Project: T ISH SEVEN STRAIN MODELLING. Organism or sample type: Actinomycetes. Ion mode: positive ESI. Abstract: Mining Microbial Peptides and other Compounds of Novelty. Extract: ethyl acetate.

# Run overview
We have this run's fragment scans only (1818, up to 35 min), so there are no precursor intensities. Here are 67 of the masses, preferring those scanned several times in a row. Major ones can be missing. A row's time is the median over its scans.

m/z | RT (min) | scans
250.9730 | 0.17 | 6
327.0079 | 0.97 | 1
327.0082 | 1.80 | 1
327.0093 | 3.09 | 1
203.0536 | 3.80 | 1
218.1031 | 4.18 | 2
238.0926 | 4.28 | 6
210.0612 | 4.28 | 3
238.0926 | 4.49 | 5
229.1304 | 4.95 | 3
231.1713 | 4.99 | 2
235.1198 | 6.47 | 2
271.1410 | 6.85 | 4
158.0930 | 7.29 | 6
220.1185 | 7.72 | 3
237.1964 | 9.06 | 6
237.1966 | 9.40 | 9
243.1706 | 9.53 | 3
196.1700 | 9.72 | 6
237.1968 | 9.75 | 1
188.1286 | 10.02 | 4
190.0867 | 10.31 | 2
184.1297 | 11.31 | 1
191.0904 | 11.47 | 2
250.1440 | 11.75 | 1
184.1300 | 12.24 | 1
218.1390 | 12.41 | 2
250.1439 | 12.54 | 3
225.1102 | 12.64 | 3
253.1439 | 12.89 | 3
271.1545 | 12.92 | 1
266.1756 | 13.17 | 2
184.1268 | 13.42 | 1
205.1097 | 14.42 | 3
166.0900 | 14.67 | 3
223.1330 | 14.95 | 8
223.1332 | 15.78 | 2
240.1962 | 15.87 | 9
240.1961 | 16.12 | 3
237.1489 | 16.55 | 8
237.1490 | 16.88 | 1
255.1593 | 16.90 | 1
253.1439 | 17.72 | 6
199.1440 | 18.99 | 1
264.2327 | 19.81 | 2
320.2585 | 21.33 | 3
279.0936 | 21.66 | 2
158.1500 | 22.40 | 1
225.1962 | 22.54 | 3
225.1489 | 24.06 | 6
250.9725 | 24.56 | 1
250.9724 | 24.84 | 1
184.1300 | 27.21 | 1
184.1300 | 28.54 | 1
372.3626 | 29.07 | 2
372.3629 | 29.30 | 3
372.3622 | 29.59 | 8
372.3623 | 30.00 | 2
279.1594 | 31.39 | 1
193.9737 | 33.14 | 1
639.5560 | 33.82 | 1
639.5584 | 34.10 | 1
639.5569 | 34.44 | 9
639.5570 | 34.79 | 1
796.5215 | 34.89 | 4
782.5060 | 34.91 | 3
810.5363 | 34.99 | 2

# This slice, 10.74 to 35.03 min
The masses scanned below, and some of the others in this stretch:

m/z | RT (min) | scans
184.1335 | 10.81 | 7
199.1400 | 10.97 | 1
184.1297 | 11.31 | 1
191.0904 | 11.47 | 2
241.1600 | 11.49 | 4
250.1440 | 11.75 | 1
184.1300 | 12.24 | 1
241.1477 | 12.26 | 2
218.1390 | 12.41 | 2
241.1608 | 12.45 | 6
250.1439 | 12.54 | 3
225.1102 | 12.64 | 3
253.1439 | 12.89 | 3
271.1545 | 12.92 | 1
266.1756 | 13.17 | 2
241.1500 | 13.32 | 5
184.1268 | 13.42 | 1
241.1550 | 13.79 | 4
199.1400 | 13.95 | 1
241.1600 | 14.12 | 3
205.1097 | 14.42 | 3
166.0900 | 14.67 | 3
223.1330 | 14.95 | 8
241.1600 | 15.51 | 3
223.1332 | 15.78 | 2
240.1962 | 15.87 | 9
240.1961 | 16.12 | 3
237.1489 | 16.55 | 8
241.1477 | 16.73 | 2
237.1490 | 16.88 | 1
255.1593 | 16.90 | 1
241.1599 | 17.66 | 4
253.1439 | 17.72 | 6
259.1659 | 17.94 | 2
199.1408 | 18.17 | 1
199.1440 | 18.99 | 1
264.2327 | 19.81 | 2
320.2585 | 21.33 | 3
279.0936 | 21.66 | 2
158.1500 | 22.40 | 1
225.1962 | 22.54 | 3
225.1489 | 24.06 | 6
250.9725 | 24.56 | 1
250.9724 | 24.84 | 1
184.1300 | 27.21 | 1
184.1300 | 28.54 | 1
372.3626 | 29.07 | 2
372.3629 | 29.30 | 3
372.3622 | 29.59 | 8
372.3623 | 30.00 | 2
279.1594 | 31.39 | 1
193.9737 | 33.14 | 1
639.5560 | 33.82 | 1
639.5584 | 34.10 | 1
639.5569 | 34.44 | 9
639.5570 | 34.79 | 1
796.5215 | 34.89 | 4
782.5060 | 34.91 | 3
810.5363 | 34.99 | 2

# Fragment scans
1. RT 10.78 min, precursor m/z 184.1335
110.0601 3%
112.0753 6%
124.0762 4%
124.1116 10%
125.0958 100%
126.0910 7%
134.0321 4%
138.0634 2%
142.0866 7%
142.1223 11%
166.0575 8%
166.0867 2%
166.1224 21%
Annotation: Ion formula C10H18NO2+; adduct and structure open. Confidence 0.99.
Annotated peaks:
  112.0753 = C6H10NO+ (C4H8O lost)
  124.0762 = C7H10NO+ (C3H8O lost)
  124.1116 = C8H14N+ (C2H4O2 lost)
  125.0958 = C8H13O+ (C2H5NO lost)
  126.0910 = C7H12NO+ (C3H6O lost)
  142.1223 = C8H16NO+ (C2H2O lost)
  166.1224 = C10H16NO+ (H2O lost)

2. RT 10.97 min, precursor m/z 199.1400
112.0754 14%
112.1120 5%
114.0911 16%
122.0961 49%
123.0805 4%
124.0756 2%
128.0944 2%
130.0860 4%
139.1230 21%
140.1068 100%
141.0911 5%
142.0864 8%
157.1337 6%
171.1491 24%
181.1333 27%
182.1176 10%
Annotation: Not annotated.

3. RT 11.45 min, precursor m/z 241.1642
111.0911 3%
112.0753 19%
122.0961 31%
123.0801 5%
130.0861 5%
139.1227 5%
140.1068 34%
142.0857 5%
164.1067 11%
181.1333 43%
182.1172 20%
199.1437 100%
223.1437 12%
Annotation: Candidate ion formulas, none certain: C11H21N4O2+, score 0.12.

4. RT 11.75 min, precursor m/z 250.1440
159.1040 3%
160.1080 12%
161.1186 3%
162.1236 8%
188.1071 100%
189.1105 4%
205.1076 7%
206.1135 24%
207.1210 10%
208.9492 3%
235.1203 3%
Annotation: Tentative composition C14H20NO3+. Confidence 0.81.
Annotated peaks:
  188.1071 = C12H14NO+ (C2H6O2 lost)

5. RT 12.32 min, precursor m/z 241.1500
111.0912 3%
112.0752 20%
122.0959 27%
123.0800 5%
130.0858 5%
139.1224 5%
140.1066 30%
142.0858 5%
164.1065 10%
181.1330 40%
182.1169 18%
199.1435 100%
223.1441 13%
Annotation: Unassigned.

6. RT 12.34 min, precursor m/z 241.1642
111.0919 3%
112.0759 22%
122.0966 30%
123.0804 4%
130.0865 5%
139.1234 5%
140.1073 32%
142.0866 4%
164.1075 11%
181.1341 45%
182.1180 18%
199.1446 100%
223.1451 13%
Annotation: Candidate ion formulas, none certain: C11H21N4O2+, score 0.13.

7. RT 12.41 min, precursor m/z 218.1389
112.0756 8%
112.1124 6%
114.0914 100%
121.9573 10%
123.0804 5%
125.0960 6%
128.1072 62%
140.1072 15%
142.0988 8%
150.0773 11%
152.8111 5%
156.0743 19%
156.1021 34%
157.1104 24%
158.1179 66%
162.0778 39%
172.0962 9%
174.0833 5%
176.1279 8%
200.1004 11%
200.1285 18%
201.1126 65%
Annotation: Ion formula C10H20NO4+; adduct and structure open. Confidence 0.99.
Annotated peaks:
  112.0756 = C6H10NO+
  112.1124 = C7H14N+
  114.0914 = C6H12NO+
  125.0960 = C8H13O+ (C2H7NO3 lost)
  128.1072 = C7H14NO+ (C3H6O3 lost)
  156.1021 = C8H14NO2+ (C2H6O2 lost)
  158.1179 = C8H16NO2+ (C2H4O2 lost)
  172.0962 = C8H14NO3+ (C2H6O lost)
  176.1279 = C8H18NO3+ (C2H2O lost)
  200.1285 = C10H18NO3+ (H2O lost)
  201.1126 = C10H17O4+ (NH3 lost)

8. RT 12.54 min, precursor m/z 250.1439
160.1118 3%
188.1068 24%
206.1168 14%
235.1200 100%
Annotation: Ion formula C14H20NO3+; adduct and structure open. Confidence 0.99.
Annotated peaks:
  188.1068 = C12H14NO+ (C2H6O2 lost)
  206.1168 = C12H16NO2+ (C2H4O lost)

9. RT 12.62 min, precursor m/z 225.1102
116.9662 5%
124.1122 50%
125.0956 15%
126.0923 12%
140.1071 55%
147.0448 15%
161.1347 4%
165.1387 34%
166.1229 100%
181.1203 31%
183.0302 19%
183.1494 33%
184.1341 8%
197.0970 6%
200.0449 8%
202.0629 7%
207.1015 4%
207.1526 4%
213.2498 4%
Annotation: No annotation.

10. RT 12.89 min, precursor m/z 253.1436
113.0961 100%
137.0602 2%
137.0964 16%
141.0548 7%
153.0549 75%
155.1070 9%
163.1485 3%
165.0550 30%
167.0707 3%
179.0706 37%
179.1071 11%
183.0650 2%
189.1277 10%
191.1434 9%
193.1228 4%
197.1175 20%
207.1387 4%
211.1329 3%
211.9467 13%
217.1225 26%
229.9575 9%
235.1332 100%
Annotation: Ion formula C14H21O4+; adduct and structure open. Confidence 1.00.
Annotated peaks:
  113.0961 = C7H13O+
  137.0964 = C9H13O+
  141.0548 = C7H9O3+
  153.0549 = C8H9O3+
  155.1070 = C9H15O2+ (C5H6O2 lost)
  165.0550 = C9H9O3+ (C5H12O lost)
  179.0706 = C10H11O3+ (C4H10O lost)
  179.1071 = C11H15O2+ (C3H6O2 lost)
  189.1277 = C13H17O+ (CH2O2 + H2O lost)
  191.1434 = C13H19O+ (CH2O3 lost)
  197.1175 = C11H17O3+ (C3H4O lost)
  207.1387 = C13H19O2+ (CH2O2 lost)
  217.1225 = C14H17O2+ (2 H2O lost)
  235.1332 = C14H19O3+ (H2O lost)

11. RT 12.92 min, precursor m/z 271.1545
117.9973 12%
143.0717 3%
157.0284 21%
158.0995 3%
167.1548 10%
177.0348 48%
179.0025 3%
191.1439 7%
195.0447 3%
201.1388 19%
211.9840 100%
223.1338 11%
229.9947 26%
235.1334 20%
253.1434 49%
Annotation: Tentative composition C14H23O5+. This ion alone may not settle the call. Much of the strong signal is not assigned to this ion.

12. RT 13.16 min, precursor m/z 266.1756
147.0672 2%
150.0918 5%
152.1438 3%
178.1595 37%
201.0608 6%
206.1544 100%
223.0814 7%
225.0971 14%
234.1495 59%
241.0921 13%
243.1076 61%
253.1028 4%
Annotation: C15H24NO3+; most likely C15H23NO3 as [M+H]+. No structure assigned. Confidence 0.93.
Annotated peaks:
  150.0918 = C9H12NO+
  178.1595 = C12H20N+ (C3H4O3 lost)
  206.1544 = C13H20NO+ (C2H4O2 lost)
  234.1495 = C14H20NO2+ (CH4O lost)

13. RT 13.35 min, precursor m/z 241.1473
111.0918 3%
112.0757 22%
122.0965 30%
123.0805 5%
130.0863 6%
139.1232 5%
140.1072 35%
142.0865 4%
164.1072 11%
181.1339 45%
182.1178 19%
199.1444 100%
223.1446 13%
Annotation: No annotation.

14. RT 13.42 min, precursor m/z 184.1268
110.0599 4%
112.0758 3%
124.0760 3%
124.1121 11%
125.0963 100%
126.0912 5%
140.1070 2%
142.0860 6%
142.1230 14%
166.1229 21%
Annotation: No confident match or formula.

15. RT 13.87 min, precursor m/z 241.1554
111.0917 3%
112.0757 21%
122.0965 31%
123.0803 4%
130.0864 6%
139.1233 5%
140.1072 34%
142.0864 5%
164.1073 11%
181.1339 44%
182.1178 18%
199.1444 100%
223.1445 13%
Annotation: C12H21N2O3+; most likely C12H20N2O3 as [M+H]+. No structure assigned. Confidence 0.84.
Annotated peaks:
  112.0757 = C6H10NO+
  223.1445 = C12H19N2O2+ (H2O lost)

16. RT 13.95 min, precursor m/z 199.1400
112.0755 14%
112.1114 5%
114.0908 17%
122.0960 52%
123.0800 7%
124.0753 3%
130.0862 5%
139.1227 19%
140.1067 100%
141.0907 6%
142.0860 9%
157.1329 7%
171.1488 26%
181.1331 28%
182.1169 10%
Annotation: Unknown.

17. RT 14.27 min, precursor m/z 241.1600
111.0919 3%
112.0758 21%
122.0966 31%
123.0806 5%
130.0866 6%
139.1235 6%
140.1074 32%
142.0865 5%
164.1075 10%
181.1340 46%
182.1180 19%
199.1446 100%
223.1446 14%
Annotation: Unassigned.

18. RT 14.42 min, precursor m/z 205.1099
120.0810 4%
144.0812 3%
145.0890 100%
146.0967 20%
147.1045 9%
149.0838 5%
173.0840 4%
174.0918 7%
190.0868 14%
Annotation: Neutral losses: C2H4O2 to 145.0890. Low-mass fragments fit 146.0967 C10H12N+. Candidate ion formulas, none certain: C10H13N4O+, score 0.08.

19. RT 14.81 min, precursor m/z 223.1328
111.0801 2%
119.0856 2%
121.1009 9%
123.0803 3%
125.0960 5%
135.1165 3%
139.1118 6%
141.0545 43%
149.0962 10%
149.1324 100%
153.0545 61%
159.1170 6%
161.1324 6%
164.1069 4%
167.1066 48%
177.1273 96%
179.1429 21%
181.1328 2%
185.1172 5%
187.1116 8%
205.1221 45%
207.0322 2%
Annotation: C13H19O3+; most likely C13H18O3 as [M+H]+. No structure assigned. Confidence 0.87.
Annotated peaks:
  121.1009 = C9H13+
  125.0960 = C8H13O+ (C5H6O2 lost)
  141.0545 = C7H9O3+ (C6H10 lost)
  149.0962 = C10H13O+ (C3H6O2 lost)
  149.1324 = C11H17+ (C2H2O3 lost)
  153.0545 = C8H9O3+ (C5H10 lost)
  159.1170 = C12H15+ (CH2O2 + H2O lost)
  161.1324 = C12H17+ (CH2O3 lost)
  167.1066 = C10H15O2+ (C3H4O lost)
  177.1273 = C12H17O+ (CH2O2 lost)
  179.1429 = C12H19O+ (CO2 lost)
  185.1172 = C10H17O3+ (C3H2 lost)
  187.1116 = C13H15O+ (2 H2O lost)
  205.1221 = C13H17O2+ (H2O lost)

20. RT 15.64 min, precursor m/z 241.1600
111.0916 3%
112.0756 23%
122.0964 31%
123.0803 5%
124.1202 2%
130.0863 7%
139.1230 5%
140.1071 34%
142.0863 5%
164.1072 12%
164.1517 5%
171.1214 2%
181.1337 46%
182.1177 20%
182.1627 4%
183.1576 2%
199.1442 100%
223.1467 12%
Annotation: Not annotated.

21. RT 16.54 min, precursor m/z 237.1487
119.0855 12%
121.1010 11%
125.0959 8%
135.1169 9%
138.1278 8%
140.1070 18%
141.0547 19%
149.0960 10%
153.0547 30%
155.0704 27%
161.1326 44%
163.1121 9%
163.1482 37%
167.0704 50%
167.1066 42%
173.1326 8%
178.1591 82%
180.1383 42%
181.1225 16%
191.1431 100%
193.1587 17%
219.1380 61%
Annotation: C14H21O3+; most likely C14H20O3 as [M+H]+. No structure assigned. Confidence 0.87.
Annotated peaks:
  119.0855 = C9H11+
  121.1010 = C9H13+
  125.0959 = C8H13O+
  135.1169 = C10H15+
  141.0547 = C7H9O3+ (C7H12 lost)
  149.0960 = C10H13O+ (C4H8O2 lost)
  153.0547 = C8H9O3+ (C6H12 lost)
  155.0704 = C8H11O3+ (C6H10 lost)
  161.1326 = C12H17+ (C2H4O3 lost)
  163.1121 = C11H15O+ (C3H6O2 lost)
  163.1482 = C12H19+ (C2H2O3 lost)
  167.0704 = C9H11O3+ (C5H10 lost)
  167.1066 = C10H15O2+ (C4H6O lost)
  173.1326 = C13H17+ (CH2O2 + H2O lost)
  191.1431 = C13H19O+ (CH2O2 lost)
  193.1587 = C13H21O+ (CO2 lost)
  219.1380 = C14H19O2+ (H2O lost)

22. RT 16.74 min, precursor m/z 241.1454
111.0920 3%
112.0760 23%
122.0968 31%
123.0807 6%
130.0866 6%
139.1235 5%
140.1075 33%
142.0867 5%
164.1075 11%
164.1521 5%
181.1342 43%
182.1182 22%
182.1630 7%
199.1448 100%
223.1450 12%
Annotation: No confident match or formula.

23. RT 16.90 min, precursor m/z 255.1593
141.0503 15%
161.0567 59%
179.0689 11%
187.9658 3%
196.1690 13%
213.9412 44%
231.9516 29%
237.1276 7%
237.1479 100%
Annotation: Ion formula C14H23O4+; adduct and structure open. This ion alone may not settle the call. Much of the strong signal is not assigned to this ion.

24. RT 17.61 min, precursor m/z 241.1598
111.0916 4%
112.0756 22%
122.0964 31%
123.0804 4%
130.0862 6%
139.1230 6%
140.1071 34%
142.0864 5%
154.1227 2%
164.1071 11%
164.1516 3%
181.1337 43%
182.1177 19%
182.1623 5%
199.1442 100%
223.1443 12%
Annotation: Not annotated.

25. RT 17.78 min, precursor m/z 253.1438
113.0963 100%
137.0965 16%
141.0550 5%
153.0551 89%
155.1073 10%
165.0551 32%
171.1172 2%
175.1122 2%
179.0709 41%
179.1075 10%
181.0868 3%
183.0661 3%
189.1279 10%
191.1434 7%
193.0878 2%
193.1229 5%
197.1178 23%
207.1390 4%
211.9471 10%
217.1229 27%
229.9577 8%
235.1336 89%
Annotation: C14H21O4+; most likely C14H20O4 as [M+H]+. No structure assigned. Confidence 0.98.
Annotated peaks:
  113.0963 = C7H13O+
  137.0965 = C9H13O+
  141.0550 = C7H9O3+
  153.0551 = C8H9O3+
  155.1073 = C9H15O2+ (C5H6O2 lost)
  165.0551 = C9H9O3+ (C5H12O lost)
  179.0709 = C10H11O3+ (C4H10O lost)
  179.1075 = C11H15O2+ (C3H6O2 lost)
  189.1279 = C13H17O+ (CH2O2 + H2O lost)
  191.1434 = C13H19O+ (CH2O3 lost)
  193.1229 = C12H17O2+ (C2H4O2 lost)
  197.1178 = C11H17O3+ (C3H4O lost)
  217.1229 = C14H17O2+ (2 H2O lost)
  235.1336 = C14H19O3+ (H2O lost)

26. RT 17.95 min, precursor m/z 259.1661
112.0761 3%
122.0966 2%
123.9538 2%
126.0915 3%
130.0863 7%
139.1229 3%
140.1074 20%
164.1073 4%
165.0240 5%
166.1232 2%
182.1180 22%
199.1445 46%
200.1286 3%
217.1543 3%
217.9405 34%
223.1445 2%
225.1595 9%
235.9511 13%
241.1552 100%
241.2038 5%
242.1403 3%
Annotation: C12H23N2O4+; most likely C12H22N2O4 as [M+H]+. No structure assigned. Confidence 0.83.
Annotated peaks:
  241.1552 = C12H21N2O3+ (H2O lost)

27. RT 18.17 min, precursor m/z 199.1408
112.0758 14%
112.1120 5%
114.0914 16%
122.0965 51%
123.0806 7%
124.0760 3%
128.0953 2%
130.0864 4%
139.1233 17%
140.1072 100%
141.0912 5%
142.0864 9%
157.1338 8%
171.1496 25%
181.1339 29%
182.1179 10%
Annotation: Not annotated.

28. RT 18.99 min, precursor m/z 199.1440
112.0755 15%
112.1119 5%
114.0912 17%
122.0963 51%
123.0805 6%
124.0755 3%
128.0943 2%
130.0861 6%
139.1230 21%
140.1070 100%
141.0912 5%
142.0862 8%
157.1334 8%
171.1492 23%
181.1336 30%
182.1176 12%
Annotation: Ion formula C10H19N2O2+; adduct and structure open. Confidence 0.97.
Annotated peaks:
  112.0755 = C6H10NO+ (C4H9NO lost)
  112.1119 = C7H14N+ (C3H5NO2 lost)
  114.0912 = C6H12NO+ (C4H7NO lost)
  141.0912 = C8H13O2+ (C2H6N2 lost)
  157.1334 = C8H17N2O+ (C2H2O lost)
  171.1492 = C9H19N2O+ (CO lost)

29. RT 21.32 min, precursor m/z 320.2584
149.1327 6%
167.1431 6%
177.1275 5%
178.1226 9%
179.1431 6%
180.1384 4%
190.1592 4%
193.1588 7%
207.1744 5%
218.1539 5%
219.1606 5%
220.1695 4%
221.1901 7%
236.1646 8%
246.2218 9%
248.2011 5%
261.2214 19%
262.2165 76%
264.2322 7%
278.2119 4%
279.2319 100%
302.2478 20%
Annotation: Ion formula C20H34NO2+; adduct and structure open. Confidence 0.99.
Annotated peaks:
  149.1327 = C11H17+
  167.1431 = C11H19O+
  177.1275 = C12H17O+
  178.1226 = C11H16NO+
  179.1431 = C12H19O+
  193.1588 = C13H21O+
  207.1744 = C14H23O+
  218.1539 = C14H20NO+
  220.1695 = C14H22NO+
  221.1901 = C15H25O+ (C5H9NO lost)
  236.1646 = C14H22NO2+ (C6H12 lost)
  246.2218 = C17H28N+ (C3H6O2 lost)
  248.2011 = C16H26NO+ (C4H8O lost)
  261.2214 = C18H29O+ (C2H5NO lost)
  262.2165 = C17H28NO+ (C3H6O lost)
  264.2322 = C17H30NO+ (C3H4O lost)
  279.2319 = C18H31O2+ (C2H3N lost)
  302.2478 = C20H32NO+ (H2O lost)

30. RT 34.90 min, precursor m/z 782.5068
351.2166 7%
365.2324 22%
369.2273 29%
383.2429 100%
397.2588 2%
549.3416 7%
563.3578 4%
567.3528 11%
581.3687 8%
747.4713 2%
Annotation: Ion formula C42H72NO12+; adduct and structure open. Confidence 0.99. Likely class: Macrolides and analogues.
Annotated peaks:
  351.2166 = C20H31O5+
  365.2324 = C21H33O5+
  369.2273 = C20H33O6+
  383.2429 = C21H35O6+
  549.3416 = C31H49O8+
  563.3578 = C32H51O8+
  567.3528 = C31H51O9+
  581.3687 = C32H53O9+

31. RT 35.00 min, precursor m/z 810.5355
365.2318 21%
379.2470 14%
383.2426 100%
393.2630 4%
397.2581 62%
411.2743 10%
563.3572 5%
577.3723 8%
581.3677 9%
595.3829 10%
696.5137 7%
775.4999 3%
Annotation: Ion formula C44H76NO12+; adduct and structure open. Confidence 0.99. Likely class: Carboxylic acids and derivatives.
Annotated peaks:
  365.2318 = C21H33O5+
  379.2470 = C22H35O5+
  383.2426 = C21H35O6+
  397.2581 = C22H37O6+
  411.2743 = C23H39O6+
  563.3572 = C32H51O8+
  577.3723 = C33H53O8+
  581.3677 = C32H53O9+
  595.3829 = C33H55O9+
  696.5137 = C43H70NO6+

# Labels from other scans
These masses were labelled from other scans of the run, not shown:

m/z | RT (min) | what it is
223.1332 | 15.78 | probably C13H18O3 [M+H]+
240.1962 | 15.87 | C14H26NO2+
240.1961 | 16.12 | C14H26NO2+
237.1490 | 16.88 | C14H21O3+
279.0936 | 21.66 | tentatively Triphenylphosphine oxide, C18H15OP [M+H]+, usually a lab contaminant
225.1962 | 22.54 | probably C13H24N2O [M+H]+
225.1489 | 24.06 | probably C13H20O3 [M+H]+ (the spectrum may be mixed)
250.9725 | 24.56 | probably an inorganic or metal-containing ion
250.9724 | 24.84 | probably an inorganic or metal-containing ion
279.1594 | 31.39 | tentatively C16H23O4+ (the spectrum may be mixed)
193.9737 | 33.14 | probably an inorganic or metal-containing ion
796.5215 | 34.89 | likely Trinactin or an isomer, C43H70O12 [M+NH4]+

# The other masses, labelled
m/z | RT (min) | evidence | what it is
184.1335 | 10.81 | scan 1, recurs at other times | C10H18NO2+ (perhaps background, or a peak's tail)
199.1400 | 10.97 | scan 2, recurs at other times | not assigned (perhaps background, or a peak's tail)
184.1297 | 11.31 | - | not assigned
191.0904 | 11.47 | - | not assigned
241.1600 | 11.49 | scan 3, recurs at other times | not assigned (perhaps background, or a peak's tail)
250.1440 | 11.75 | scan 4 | tentatively C14H20NO3+
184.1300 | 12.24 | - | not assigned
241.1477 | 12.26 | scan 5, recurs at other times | not assigned (perhaps background, or a peak's tail)
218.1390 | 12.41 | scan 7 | C10H20NO4+
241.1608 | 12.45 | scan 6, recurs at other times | not assigned (perhaps background, or a peak's tail)
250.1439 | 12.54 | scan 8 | C14H20NO3+
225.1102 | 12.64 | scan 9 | not assigned
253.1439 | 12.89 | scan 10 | C14H21O4+
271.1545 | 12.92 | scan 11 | tentatively C14H23O5+ (the spectrum may be mixed)
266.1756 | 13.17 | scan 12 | probably C15H23NO3 [M+H]+
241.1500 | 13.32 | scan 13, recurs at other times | not assigned (perhaps background, or a peak's tail)
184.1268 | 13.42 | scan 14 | not assigned
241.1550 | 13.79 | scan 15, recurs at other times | probably C12H20N2O3 [M+H]+ (perhaps background, or a peak's tail)
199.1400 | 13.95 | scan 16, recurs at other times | not assigned (perhaps background, or a peak's tail)
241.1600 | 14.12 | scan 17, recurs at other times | not assigned (perhaps background, or a peak's tail)
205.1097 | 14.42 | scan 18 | not assigned
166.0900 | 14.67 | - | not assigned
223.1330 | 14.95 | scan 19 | probably C13H18O3 [M+H]+
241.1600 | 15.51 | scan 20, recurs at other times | not assigned (perhaps background, or a peak's tail)
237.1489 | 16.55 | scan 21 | probably C14H20O3 [M+H]+
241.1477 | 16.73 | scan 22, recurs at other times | not assigned (perhaps background, or a peak's tail)
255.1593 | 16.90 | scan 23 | probably C14H23O4+ (the spectrum may be mixed)
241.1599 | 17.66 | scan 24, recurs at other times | not assigned (perhaps background, or a peak's tail)
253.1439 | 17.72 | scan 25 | probably C14H20O4 [M+H]+
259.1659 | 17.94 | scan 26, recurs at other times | probably C12H22N2O4 [M+H]+ (perhaps background, or a peak's tail)
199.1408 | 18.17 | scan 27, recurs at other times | not assigned (perhaps background, or a peak's tail)
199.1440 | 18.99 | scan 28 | C10H19N2O2+
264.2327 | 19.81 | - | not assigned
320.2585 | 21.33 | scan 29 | C20H34NO2+
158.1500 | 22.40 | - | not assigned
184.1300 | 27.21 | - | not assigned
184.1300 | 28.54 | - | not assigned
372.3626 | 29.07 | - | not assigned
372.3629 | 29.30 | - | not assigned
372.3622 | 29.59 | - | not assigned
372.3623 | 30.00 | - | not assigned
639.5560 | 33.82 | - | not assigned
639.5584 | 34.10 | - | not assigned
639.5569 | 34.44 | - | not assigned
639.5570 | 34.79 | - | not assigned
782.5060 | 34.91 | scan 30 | C42H72NO12+
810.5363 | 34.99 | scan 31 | C44H76NO12+